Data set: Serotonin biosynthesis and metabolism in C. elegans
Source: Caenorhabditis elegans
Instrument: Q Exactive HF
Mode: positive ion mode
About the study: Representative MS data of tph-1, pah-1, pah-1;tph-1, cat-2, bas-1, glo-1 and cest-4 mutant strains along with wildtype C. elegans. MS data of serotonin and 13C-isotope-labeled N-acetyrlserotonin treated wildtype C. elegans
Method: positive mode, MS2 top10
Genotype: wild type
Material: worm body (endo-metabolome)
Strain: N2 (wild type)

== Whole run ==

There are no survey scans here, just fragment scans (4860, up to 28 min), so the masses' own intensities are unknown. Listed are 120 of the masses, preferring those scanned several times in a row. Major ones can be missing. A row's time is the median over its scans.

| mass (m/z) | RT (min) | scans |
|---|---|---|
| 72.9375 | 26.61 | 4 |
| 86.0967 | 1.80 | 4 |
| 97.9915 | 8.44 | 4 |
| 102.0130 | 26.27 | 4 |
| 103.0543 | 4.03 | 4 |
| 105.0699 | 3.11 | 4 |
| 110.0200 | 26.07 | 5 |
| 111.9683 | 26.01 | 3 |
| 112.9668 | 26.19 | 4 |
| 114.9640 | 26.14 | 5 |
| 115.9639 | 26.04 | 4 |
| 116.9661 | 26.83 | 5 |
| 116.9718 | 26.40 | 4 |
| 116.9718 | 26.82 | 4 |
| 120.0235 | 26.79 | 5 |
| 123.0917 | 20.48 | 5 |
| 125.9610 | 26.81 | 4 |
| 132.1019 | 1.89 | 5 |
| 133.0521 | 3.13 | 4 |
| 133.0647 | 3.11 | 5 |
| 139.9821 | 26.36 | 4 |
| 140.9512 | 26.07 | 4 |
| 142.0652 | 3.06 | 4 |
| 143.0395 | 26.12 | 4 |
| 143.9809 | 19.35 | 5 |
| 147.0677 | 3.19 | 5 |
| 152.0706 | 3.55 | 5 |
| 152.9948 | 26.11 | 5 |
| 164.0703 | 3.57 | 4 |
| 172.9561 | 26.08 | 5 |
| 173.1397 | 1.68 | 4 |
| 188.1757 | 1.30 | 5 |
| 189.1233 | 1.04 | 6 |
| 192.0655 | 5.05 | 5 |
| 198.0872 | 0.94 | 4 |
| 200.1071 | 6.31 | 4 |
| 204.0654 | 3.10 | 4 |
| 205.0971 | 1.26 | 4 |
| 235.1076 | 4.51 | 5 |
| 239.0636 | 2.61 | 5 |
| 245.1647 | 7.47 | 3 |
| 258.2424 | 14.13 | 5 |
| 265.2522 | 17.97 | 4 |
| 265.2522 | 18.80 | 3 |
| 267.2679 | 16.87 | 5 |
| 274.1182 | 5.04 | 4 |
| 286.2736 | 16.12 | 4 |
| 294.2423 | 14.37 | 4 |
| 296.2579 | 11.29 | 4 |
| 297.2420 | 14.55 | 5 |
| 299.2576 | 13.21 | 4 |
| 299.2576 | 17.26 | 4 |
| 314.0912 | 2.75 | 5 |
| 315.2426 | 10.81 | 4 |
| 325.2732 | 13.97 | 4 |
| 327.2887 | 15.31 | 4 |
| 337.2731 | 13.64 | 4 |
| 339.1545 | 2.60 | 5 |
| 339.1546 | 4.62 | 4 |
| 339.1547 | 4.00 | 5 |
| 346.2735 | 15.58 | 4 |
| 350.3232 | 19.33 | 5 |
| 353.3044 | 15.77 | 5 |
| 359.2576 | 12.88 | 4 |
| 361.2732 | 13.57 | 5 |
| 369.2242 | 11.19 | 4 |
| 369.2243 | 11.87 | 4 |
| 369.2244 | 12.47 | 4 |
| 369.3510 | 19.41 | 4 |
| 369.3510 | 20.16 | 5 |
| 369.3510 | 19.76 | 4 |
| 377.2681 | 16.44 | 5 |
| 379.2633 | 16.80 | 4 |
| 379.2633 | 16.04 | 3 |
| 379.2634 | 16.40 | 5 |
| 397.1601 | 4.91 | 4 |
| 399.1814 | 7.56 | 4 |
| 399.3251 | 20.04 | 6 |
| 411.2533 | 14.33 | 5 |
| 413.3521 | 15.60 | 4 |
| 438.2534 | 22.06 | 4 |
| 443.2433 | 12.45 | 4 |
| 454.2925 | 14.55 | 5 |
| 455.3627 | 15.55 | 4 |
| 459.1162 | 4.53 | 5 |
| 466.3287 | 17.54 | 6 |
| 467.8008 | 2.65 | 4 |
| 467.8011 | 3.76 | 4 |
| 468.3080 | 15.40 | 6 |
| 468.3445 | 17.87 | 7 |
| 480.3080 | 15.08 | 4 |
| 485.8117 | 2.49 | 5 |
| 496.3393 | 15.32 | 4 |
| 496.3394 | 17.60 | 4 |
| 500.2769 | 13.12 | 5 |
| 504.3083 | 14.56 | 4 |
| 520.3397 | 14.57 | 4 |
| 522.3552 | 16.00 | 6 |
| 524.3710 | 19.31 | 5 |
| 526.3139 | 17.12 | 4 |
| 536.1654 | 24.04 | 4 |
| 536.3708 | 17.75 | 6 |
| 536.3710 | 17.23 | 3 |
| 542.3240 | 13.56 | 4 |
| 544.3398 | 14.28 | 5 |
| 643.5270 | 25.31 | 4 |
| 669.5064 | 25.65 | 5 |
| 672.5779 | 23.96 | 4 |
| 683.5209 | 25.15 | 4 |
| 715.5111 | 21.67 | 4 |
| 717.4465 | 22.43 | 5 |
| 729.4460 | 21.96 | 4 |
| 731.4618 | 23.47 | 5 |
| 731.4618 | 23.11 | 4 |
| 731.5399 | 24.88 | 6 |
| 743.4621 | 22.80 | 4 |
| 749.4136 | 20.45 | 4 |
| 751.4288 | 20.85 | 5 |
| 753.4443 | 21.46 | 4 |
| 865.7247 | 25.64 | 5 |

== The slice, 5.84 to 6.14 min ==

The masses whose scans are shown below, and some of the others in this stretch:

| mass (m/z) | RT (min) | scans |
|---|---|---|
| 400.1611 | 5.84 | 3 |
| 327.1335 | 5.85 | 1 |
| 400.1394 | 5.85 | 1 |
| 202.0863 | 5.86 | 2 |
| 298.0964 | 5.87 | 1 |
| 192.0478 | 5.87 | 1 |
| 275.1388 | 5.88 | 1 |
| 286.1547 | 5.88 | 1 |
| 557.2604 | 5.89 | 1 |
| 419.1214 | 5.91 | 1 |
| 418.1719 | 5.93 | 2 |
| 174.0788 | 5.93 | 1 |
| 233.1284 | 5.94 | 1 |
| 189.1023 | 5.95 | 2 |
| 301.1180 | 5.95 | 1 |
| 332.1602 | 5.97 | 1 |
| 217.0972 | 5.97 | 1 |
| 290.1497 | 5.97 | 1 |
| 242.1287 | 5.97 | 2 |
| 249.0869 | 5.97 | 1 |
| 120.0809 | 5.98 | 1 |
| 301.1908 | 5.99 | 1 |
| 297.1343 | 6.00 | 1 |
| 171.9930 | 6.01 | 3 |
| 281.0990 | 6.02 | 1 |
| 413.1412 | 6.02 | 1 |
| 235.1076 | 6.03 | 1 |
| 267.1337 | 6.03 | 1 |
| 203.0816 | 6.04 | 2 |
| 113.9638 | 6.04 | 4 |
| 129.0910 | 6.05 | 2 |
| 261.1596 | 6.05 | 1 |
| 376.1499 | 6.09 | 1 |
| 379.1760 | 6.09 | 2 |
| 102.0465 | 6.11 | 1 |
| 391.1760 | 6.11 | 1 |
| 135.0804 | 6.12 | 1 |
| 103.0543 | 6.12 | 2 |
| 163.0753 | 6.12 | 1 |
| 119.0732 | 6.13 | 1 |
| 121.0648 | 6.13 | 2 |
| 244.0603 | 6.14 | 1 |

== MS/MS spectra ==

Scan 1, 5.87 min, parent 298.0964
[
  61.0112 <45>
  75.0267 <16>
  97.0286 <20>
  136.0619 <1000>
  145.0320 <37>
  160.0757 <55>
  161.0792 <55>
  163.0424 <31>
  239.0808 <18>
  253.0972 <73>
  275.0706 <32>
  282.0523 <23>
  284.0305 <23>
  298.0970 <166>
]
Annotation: Neutral formula C11H15N5O3S ([M+H]+); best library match 5'-methylthioadenosine, SMILES n1cnc2c(ncn2C2OC(CSC)C(O)C2O)c1N.
Peaks:
298.0970 C11H16N5O3S+ (precursor)
163.0424 C6H11O3S+
145.0320 C6H9O2S+
136.0619 C5H6N5+ protonated adenine
97.0286 C5H5O2+
75.0267 C3H7S+
61.0112 C2H5S+

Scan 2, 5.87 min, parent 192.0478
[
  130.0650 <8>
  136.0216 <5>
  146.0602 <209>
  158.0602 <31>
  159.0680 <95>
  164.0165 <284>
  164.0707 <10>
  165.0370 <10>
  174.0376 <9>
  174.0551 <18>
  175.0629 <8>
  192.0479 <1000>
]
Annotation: Ion C10H10NOS+, likely [M+H]+ of C10H9NOS; structure open.
Peaks:
192.0479 C10H10NOS+ (precursor)
164.0165 C8H6NOS+ loss of C2H4
159.0680 C10H9NO+•
158.0602 C10H8NO+ loss of H2S
146.0602 C9H8NO+ loss of CH2S

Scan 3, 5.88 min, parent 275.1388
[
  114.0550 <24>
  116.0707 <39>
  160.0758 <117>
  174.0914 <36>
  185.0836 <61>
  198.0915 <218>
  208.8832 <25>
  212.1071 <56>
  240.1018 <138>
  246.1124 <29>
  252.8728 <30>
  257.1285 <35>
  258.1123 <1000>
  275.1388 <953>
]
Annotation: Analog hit: Piperine | O=C(C=CC=Cc1ccc2c(c1)OCO2)N1CCCCC1 | [M+NH4]+ | delta -28.0313 | -C2H4. Likely C15H15NO3, observed as [M+NH4]+. The scaffold is a hypothesis.
Peaks:
275.1388 C15H19N2O3+ (precursor)
258.1123 C15H16NO3+ loss of NH3
246.1124 C14H16NO3+ loss of CH3N
240.1018 C15H14NO2+ loss of H2O + NH3
212.1071 C14H14NO+ loss of CH5NO2
198.0915 C13H12NO+ loss of C2H7NO2
174.0914 C11H12NO+
160.0758 C10H10NO+

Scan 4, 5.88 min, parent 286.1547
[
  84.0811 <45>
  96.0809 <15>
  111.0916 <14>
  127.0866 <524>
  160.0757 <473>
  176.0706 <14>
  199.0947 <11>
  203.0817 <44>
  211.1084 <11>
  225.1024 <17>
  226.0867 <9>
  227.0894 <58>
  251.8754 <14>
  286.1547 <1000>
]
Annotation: Ion C16H20N3O2+, likely [M+H]+ of C16H19N3O2; structure open.
Peaks:
286.1547 C16H20N3O2+ (precursor)
203.0817 C11H11N2O2+ loss of C5H9N
160.0757 C10H10NO+
127.0866 C6H11N2O+
84.0811 C5H10N+

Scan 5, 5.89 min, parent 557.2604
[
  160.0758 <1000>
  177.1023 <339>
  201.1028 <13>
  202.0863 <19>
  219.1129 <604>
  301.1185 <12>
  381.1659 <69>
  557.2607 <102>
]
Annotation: Candidate ion formulas, none certain: C28H37N4O8+, score 0.22.

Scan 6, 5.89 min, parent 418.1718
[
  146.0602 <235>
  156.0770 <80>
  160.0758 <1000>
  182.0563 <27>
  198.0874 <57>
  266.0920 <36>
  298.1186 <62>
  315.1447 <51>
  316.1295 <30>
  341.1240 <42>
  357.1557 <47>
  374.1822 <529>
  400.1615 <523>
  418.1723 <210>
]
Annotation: Ion C19H24N5O6+, likely [M+H]+ of C19H23N5O6; structure open.
Peaks:
418.1723 C19H24N5O6+ (precursor)
400.1615 C19H22N5O5+ loss of H2O
374.1822 C18H24N5O4+ loss of CO2
357.1557 C18H21N4O4+ loss of CH3NO2
341.1240 C17H17N4O4+ loss of C2H7NO2
315.1447 C16H19N4O3+
298.1186 C16H16N3O3+
198.0874 C8H12N3O3+
160.0758 C10H10NO+
156.0770 C6H10N3O2+
146.0602 C9H8NO+

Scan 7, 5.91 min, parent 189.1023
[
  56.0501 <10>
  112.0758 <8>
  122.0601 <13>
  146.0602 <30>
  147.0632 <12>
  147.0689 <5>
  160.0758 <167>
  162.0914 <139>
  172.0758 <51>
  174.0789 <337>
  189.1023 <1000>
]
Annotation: Ion formula C11H13N2O+; adduct and structure open.
Peaks:
189.1023 C11H13N2O+ (precursor)
174.0789 C10H10N2O+•
172.0758 C11H10NO+ loss of NH3
162.0914 C10H12NO+ loss of HCN
160.0758 C10H10NO+ loss of CH3N
146.0602 C9H8NO+ loss of C2H5N

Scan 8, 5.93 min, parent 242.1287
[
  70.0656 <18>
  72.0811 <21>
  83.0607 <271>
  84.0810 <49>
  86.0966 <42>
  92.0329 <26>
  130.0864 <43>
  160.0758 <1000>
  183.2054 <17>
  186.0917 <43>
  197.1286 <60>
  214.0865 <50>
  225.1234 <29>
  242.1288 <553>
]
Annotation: Ion C14H16N3O+, likely [M+H]+ of C14H15N3O; structure open.
Peaks:
242.1288 C14H16N3O+ (precursor)
186.0917 C12H12NO+ loss of C2H4N2
160.0758 C10H10NO+ loss of C4H6N2
84.0810 C5H10N+
83.0607 C4H7N2+

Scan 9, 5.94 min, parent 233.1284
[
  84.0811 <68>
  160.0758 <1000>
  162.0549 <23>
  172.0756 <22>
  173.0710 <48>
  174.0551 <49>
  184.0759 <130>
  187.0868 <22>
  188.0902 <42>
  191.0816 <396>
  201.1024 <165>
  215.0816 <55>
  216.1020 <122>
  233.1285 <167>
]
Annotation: Ion C13H17N2O2+, likely [M+H]+ of C13H16N2O2; structure open.
Peaks:
233.1285 C13H17N2O2+ (precursor)
216.1020 C13H14NO2+ loss of NH3
201.1024 C12H13N2O+ loss of CH4O
191.0816 C10H11N2O2+ loss of C3H6
184.0759 C12H10NO+
174.0551 C10H8NO2+ loss of C3H9N
173.0710 C10H9N2O+ loss of C3H8O
160.0758 C10H10NO+ loss of C3H7NO
84.0811 C5H10N+
Possible structures for C13H16N2O2 [M+H]+ (probability):
C3:0 Serotonin, CCC(=O)NCCc1c[nH]c2ccc(O)cc12 (in silico) (0.19)
N-[2-(8-hydroxyindolizin-1-yl)ethyl]propanamide, CCC(=O)NCCc1ccn2cccc(O)c12 (0.03)
other (0.78)

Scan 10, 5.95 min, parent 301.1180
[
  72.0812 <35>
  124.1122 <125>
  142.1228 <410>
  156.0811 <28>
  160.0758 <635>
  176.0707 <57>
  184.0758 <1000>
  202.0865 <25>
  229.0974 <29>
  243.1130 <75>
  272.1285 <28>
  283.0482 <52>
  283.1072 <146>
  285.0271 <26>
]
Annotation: C16H17N2O4+ fits the precursor's mass; [M+H]+ of C16H16N2O4. Structure not assigned.
Peaks:
283.1072 C16H15N2O3+ loss of H2O
243.1130 C14H15N2O2+ loss of C2H2O2
184.0758 C12H10NO+
176.0707 C10H10NO2+
160.0758 C10H10NO+

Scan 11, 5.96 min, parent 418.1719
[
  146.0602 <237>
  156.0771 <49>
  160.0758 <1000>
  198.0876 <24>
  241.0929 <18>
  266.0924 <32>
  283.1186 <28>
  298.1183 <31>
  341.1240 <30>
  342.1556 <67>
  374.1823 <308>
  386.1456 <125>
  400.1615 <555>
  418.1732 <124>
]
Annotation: Ion C19H24N5O6+, likely [M+H]+ of C19H23N5O6; structure open.
Peaks:
418.1732 C19H24N5O6+ (precursor)
400.1615 C19H22N5O5+ loss of H2O
386.1456 C18H20N5O5+ loss of CH4O
374.1823 C18H24N5O4+ loss of CO2
342.1556 C17H20N5O3+ loss of C2H4O3
160.0758 C10H10NO+
156.0771 C6H10N3O2+
146.0602 C9H8NO+

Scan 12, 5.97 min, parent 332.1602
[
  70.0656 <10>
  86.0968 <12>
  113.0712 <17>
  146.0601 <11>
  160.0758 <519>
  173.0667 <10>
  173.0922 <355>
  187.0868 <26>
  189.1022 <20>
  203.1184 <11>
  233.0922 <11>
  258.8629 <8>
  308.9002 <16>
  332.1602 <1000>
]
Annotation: Ion C17H22N3O4+, likely [M+H]+ of C17H21N3O4; structure open.
Peaks:
332.1602 C17H22N3O4+ (precursor)
187.0868 C11H11N2O+
173.0922 C7H13N2O3+
160.0758 C10H10NO+

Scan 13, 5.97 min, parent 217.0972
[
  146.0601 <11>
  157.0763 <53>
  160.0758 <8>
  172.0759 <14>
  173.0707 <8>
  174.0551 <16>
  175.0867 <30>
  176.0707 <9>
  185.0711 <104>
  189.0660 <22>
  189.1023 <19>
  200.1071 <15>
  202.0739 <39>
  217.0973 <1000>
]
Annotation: Ion formula C12H13N2O2+; adduct and structure open.
Peaks:
217.0973 C12H13N2O2+ (precursor)
202.0739 C11H10N2O2+•
189.1023 C11H13N2O+ loss of CO
189.0660 C10H9N2O2+ loss of C2H4
185.0711 C11H9N2O+ loss of CH4O
176.0707 C10H10NO2+ loss of C2H3N
175.0867 C10H11N2O+ loss of C2H2O
174.0551 C10H8NO2+ loss of C2H5N
173.0707 C10H9N2O+ loss of C2H4O
172.0759 C11H10NO+ loss of CH3NO
160.0758 C10H10NO+ loss of C2H3NO
157.0763 C10H9N2+ loss of C2H4O2
146.0601 C9H8NO+ loss of C3H5NO

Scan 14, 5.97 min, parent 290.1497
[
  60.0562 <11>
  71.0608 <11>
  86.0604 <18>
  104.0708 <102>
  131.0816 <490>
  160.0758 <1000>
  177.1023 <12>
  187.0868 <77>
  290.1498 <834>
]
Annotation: Ion C15H20N3O3+, likely [M+H]+ of C15H19N3O3; structure open.
Peaks:
290.1498 C15H20N3O3+ (precursor)
187.0868 C11H11N2O+
160.0758 C10H10NO+
131.0816 C5H11N2O2+
104.0708 C4H10NO2+

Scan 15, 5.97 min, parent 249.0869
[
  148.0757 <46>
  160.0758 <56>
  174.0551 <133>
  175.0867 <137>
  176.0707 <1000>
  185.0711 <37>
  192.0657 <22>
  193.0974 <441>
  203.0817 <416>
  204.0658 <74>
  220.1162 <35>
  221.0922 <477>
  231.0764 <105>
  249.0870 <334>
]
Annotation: Ion C12H13N2O4+, likely [M+H]+ of C12H12N2O4; structure open.
Peaks:
249.0870 C12H13N2O4+ (precursor)
231.0764 C12H11N2O3+ loss of H2O
221.0922 C11H13N2O3+ loss of CO
204.0658 C11H10NO3+ loss of CH3NO
203.0817 C11H11N2O2+ loss of CH2O2
193.0974 C10H13N2O2+ loss of C2O2
176.0707 C10H10NO2+ loss of C2H3NO2
175.0867 C10H11N2O+ loss of C2H2O3
174.0551 C10H8NO2+ loss of C2H5NO2
160.0758 C10H10NO+ loss of C2H3NO3
148.0757 C9H10NO+

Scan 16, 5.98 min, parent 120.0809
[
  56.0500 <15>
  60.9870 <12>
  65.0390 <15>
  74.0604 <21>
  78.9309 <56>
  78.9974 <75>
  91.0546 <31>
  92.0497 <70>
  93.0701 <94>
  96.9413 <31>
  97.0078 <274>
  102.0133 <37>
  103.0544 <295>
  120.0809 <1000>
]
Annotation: Ion formula C8H10N+; adduct and structure open.
Peaks:
120.0809 C8H10N+ (precursor)
103.0544 C8H7+ loss of NH3
93.0701 C7H9+ loss of HCN
92.0497 C6H6N+ loss of C2H4
91.0546 C7H7+ loss of CH3N
65.0390 C5H5+ loss of C3H5N
56.0500 C3H6N+ loss of C5H4

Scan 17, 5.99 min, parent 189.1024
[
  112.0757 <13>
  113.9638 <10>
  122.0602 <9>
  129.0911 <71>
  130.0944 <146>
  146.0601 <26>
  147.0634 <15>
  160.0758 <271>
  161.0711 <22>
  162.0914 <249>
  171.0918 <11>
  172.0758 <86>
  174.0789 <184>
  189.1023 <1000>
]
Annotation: Ion formula C11H13N2O+; adduct and structure open.
Peaks:
189.1023 C11H13N2O+ (precursor)
174.0789 C10H10N2O+•
172.0758 C11H10NO+ loss of NH3
171.0918 C11H11N2+ loss of H2O
162.0914 C10H12NO+ loss of HCN
161.0711 C9H9N2O+ loss of C2H4
160.0758 C10H10NO+ loss of CH3N
146.0601 C9H8NO+ loss of C2H5N
112.0757 C6H10NO+ loss of C5H3N

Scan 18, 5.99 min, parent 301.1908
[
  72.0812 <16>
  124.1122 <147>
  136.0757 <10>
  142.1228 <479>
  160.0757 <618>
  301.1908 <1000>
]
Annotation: Ion C18H25N2O2+, likely [M+H]+ of C18H24N2O2; structure open. Class: Indoles and derivatives.
Peaks:
301.1908 C18H25N2O2+ (precursor)
160.0757 C10H10NO+
142.1228 C8H16NO+
124.1122 C8H14N+
Possible structures for C18H24N2O2 [M+H]+ (probability):
CCC1CN2CCc3c([nH]c4ccc(O)cc34)C2CC1CO (in silico) (0.06)
CCC1(CO)CCCN2CCc3c([nH]c4ccc(O)cc34)C21 (0.05)
other (0.89)

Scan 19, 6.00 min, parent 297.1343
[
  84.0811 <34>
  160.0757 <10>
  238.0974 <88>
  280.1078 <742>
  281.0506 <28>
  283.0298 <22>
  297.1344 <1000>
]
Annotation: Ion C16H17N4O2+, likely [M+H]+ of C16H16N4O2; structure open.
Peaks:
297.1344 C16H17N4O2+ (precursor)
280.1078 C16H14N3O2+ loss of NH3
238.0974 C14H12N3O+ loss of C2H5NO
84.0811 C5H10N+

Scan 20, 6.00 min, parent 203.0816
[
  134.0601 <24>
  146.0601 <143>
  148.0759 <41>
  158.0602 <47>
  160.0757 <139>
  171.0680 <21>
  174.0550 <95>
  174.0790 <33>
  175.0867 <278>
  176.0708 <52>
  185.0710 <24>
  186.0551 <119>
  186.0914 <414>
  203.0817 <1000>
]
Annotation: Ion formula probably C11H11N2O2+.
Peaks:
203.0817 C11H11N2O2+ (precursor)
186.0551 C11H8NO2+ loss of NH3
185.0710 C11H9N2O+ loss of H2O
176.0708 C10H10NO2+ loss of HCN
175.0867 C10H11N2O+ loss of CO
174.0550 C10H8NO2+ loss of CH3N
160.0757 C10H10NO+ loss of HNCO
158.0602 C10H8NO+ loss of CH3NO
148.0759 C9H10NO+ loss of C2HNO
146.0601 C9H8NO+ loss of C2H3NO
134.0601 C8H8NO+ loss of C3H3NO
Possible structures for C11H10N2O2 [M+H]+ (probability):
O=C1NCCc2c1[nH]c1ccc(O)cc21 (0.04)
O=C1NCCc2c(O)[nH]c3cccc1c23 (0.04)
7-hydroxy-1H,2H,3H,4H,9H-pyrido[3,4-b]indol-1-one, O=C1NCCc2c1[nH]c1cc(O)ccc21 (0.04)
other (0.88)

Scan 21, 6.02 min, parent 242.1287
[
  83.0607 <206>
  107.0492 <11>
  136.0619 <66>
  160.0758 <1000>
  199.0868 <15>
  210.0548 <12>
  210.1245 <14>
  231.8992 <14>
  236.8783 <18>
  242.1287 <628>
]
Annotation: Ion C14H16N3O+, likely [M+H]+ of C14H15N3O; structure open.
Peaks:
242.1287 C14H16N3O+ (precursor)
160.0758 C10H10NO+ loss of C4H6N2
83.0607 C4H7N2+

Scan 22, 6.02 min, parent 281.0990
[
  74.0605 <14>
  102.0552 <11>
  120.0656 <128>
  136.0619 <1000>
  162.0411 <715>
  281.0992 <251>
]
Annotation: Tentatively 3-hydroxy-2-(7H-purin-6-ylcarbamoylamino)butanoic acid, CC(O)C(NC(=O)Nc1ncnc2nc[nH]c12)C(=O)O (C10H12N6O4, [M+H]+).
Peaks:
281.0992 C10H13N6O4+ (precursor)
162.0411 C6H4N5O+
136.0619 C5H6N5+
120.0656 C4H10NO3+
Possible structures for C10H12N6O4 [M+H]+ (probability):
3-hydroxy-2-(7H-purin-6-ylcarbamoylamino)butanoic acid, CC(O)C(NC(=O)Nc1ncnc2nc[nH]c12)C(=O)O (0.66)
other (0.34)

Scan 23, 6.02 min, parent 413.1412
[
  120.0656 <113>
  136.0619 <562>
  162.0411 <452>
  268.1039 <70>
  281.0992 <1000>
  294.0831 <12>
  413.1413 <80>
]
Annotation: Putatively N6-Threonylcarbamoyladenosine (C15H20N6O8, [M+H]+): CC(O)C(NC(=O)Nc1ncnc2c1ncn2C1OC(CO)C(O)C1O)C(=O)O.
Peaks:
413.1413 C15H21N6O8+ (precursor)
294.0831 C11H12N5O5+
281.0992 C10H13N6O4+
162.0411 C6H4N5O+
136.0619 C5H6N5+ protonated adenine
120.0656 C4H10NO3+

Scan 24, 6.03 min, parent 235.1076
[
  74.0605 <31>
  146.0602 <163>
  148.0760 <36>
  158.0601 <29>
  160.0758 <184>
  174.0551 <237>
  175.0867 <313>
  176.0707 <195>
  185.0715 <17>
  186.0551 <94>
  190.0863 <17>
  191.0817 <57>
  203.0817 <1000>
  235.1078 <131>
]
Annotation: Ion formula C12H15N2O3+; adduct and structure open.
Peaks:
235.1078 C12H15N2O3+ (precursor)
203.0817 C11H11N2O2+ loss of CH4O
191.0817 C10H11N2O2+ loss of C2H4O
186.0551 C11H8NO2+
176.0707 C10H10NO2+ loss of C2H5NO
175.0867 C10H11N2O+ loss of C2H4O2
174.0551 C10H8NO2+ loss of C2H7NO
160.0758 C10H10NO+ loss of C2H5NO2
146.0602 C9H8NO+ loss of C3H7NO2

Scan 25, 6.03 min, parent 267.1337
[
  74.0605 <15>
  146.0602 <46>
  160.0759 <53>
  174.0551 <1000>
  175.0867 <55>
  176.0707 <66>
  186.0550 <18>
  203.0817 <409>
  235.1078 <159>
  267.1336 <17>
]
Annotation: Ion C13H19N2O4+, likely [M+H]+ of C13H18N2O4; structure open.
Peaks:
267.1336 C13H19N2O4+ (precursor)
235.1078 C12H15N2O3+ loss of CH4O
203.0817 C11H11N2O2+
176.0707 C10H10NO2+ loss of C3H9NO2
175.0867 C10H11N2O+ loss of C3H8O3
174.0551 C10H8NO2+
160.0759 C10H10NO+
146.0602 C9H8NO+

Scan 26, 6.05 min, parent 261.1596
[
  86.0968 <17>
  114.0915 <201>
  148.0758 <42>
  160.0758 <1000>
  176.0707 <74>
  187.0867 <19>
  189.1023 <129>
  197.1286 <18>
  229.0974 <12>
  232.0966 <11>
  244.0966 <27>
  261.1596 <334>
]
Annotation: Ion formula C15H21N2O2+; adduct and structure open. Class: Indoles and derivatives.
Peaks:
261.1596 C15H21N2O2+ (precursor)
189.1023 C11H13N2O+ loss of C4H8O
176.0707 C10H10NO2+ loss of C5H11N
160.0758 C10H10NO+
148.0758 C9H10NO+
114.0915 C6H12NO+

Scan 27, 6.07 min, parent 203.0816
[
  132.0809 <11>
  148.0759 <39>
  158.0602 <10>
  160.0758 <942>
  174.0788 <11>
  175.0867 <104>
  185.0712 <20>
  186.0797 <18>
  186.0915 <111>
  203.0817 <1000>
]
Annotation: Ion formula C11H11N2O2+; adduct and structure open. Class: Indoles and derivatives.
Peaks:
203.0817 C11H11N2O2+ (precursor)
175.0867 C10H11N2O+ loss of CO
160.0758 C10H10NO+ loss of HNCO
148.0759 C9H10NO+ loss of C2HNO

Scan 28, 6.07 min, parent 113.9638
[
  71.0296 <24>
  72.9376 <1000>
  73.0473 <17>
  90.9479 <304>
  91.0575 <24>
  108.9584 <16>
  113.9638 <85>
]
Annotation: Probably not a sample metabolite as such: iron adduct ion, FeC2H4NO+.

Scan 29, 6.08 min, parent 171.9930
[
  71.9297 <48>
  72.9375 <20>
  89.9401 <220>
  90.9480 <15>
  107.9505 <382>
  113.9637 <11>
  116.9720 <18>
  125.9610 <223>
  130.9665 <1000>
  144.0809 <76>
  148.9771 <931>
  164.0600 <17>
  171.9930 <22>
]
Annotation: Likely inorganic or metal-containing ion.

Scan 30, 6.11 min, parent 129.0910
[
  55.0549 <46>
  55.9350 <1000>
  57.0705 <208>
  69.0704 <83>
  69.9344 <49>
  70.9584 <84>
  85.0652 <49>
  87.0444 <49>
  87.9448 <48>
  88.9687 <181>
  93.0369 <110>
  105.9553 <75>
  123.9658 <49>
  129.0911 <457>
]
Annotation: Ion C7H13O2+, likely [M+H]+ of C7H12O2; structure open.

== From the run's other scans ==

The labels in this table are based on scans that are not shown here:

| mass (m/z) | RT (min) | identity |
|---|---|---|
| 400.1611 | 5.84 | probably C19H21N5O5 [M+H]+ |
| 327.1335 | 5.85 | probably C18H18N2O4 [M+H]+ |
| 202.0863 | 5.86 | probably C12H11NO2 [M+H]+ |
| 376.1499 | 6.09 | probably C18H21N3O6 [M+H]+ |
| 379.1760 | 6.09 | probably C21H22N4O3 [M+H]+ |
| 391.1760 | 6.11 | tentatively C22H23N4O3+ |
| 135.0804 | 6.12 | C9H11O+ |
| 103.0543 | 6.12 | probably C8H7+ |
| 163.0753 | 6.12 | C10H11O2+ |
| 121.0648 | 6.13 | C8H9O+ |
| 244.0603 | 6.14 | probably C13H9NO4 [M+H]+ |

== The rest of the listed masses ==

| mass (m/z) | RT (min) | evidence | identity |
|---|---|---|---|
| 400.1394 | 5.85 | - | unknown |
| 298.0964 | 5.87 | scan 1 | putatively 5'-methylthioadenosine, C11H15N5O3S [M+H]+ |
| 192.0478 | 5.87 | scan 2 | probably C10H9NOS [M+H]+ |
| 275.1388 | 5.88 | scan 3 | probably C15H15NO3 [M+NH4]+ |
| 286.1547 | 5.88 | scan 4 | probably C16H19N3O2 [M+H]+ |
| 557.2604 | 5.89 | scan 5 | unknown |
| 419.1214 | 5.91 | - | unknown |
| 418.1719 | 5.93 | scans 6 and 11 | probably C19H23N5O6 [M+H]+ |
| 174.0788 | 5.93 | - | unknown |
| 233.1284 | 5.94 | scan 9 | probably C13H16N2O2 [M+H]+ |
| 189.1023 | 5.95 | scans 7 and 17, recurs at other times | C11H13N2O+ (perhaps background, or a peak's tail) |
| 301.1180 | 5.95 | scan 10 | probably C16H16N2O4 [M+H]+ |
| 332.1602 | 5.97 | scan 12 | probably C17H21N3O4 [M+H]+ |
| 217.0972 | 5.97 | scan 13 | C12H13N2O2+ |
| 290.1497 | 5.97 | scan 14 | probably C15H19N3O3 [M+H]+ |
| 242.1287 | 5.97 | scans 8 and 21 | probably C14H15N3O [M+H]+ |
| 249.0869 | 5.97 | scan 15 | probably C12H12N2O4 [M+H]+ |
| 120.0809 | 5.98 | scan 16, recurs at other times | C8H10N+ (perhaps background, or a peak's tail) |
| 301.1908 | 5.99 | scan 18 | probably C18H24N2O2 [M+H]+ |
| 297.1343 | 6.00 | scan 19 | probably C16H16N4O2 [M+H]+ |
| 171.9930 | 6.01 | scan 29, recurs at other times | probably an inorganic or metal-containing ion (perhaps background, or a peak's tail) |
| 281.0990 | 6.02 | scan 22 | tentatively 3-hydroxy-2-(7H-purin-6-ylcarbamoylamino)butanoic acid, C10H12N6O4 [M+H]+ |
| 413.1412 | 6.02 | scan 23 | putatively N6-Threonylcarbamoyladenosine, C15H20N6O8 [M+H]+ |
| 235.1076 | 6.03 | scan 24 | C12H15N2O3+ |
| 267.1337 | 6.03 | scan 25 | probably C13H18N2O4 [M+H]+ |
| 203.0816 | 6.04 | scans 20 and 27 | tentatively C11H11N2O2+ |
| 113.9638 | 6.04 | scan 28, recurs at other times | probably an iron adduct ion (perhaps background, or a peak's tail) |
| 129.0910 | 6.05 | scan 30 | probably C7H12O2 [M+H]+ |
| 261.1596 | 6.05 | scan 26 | C15H21N2O2+ |
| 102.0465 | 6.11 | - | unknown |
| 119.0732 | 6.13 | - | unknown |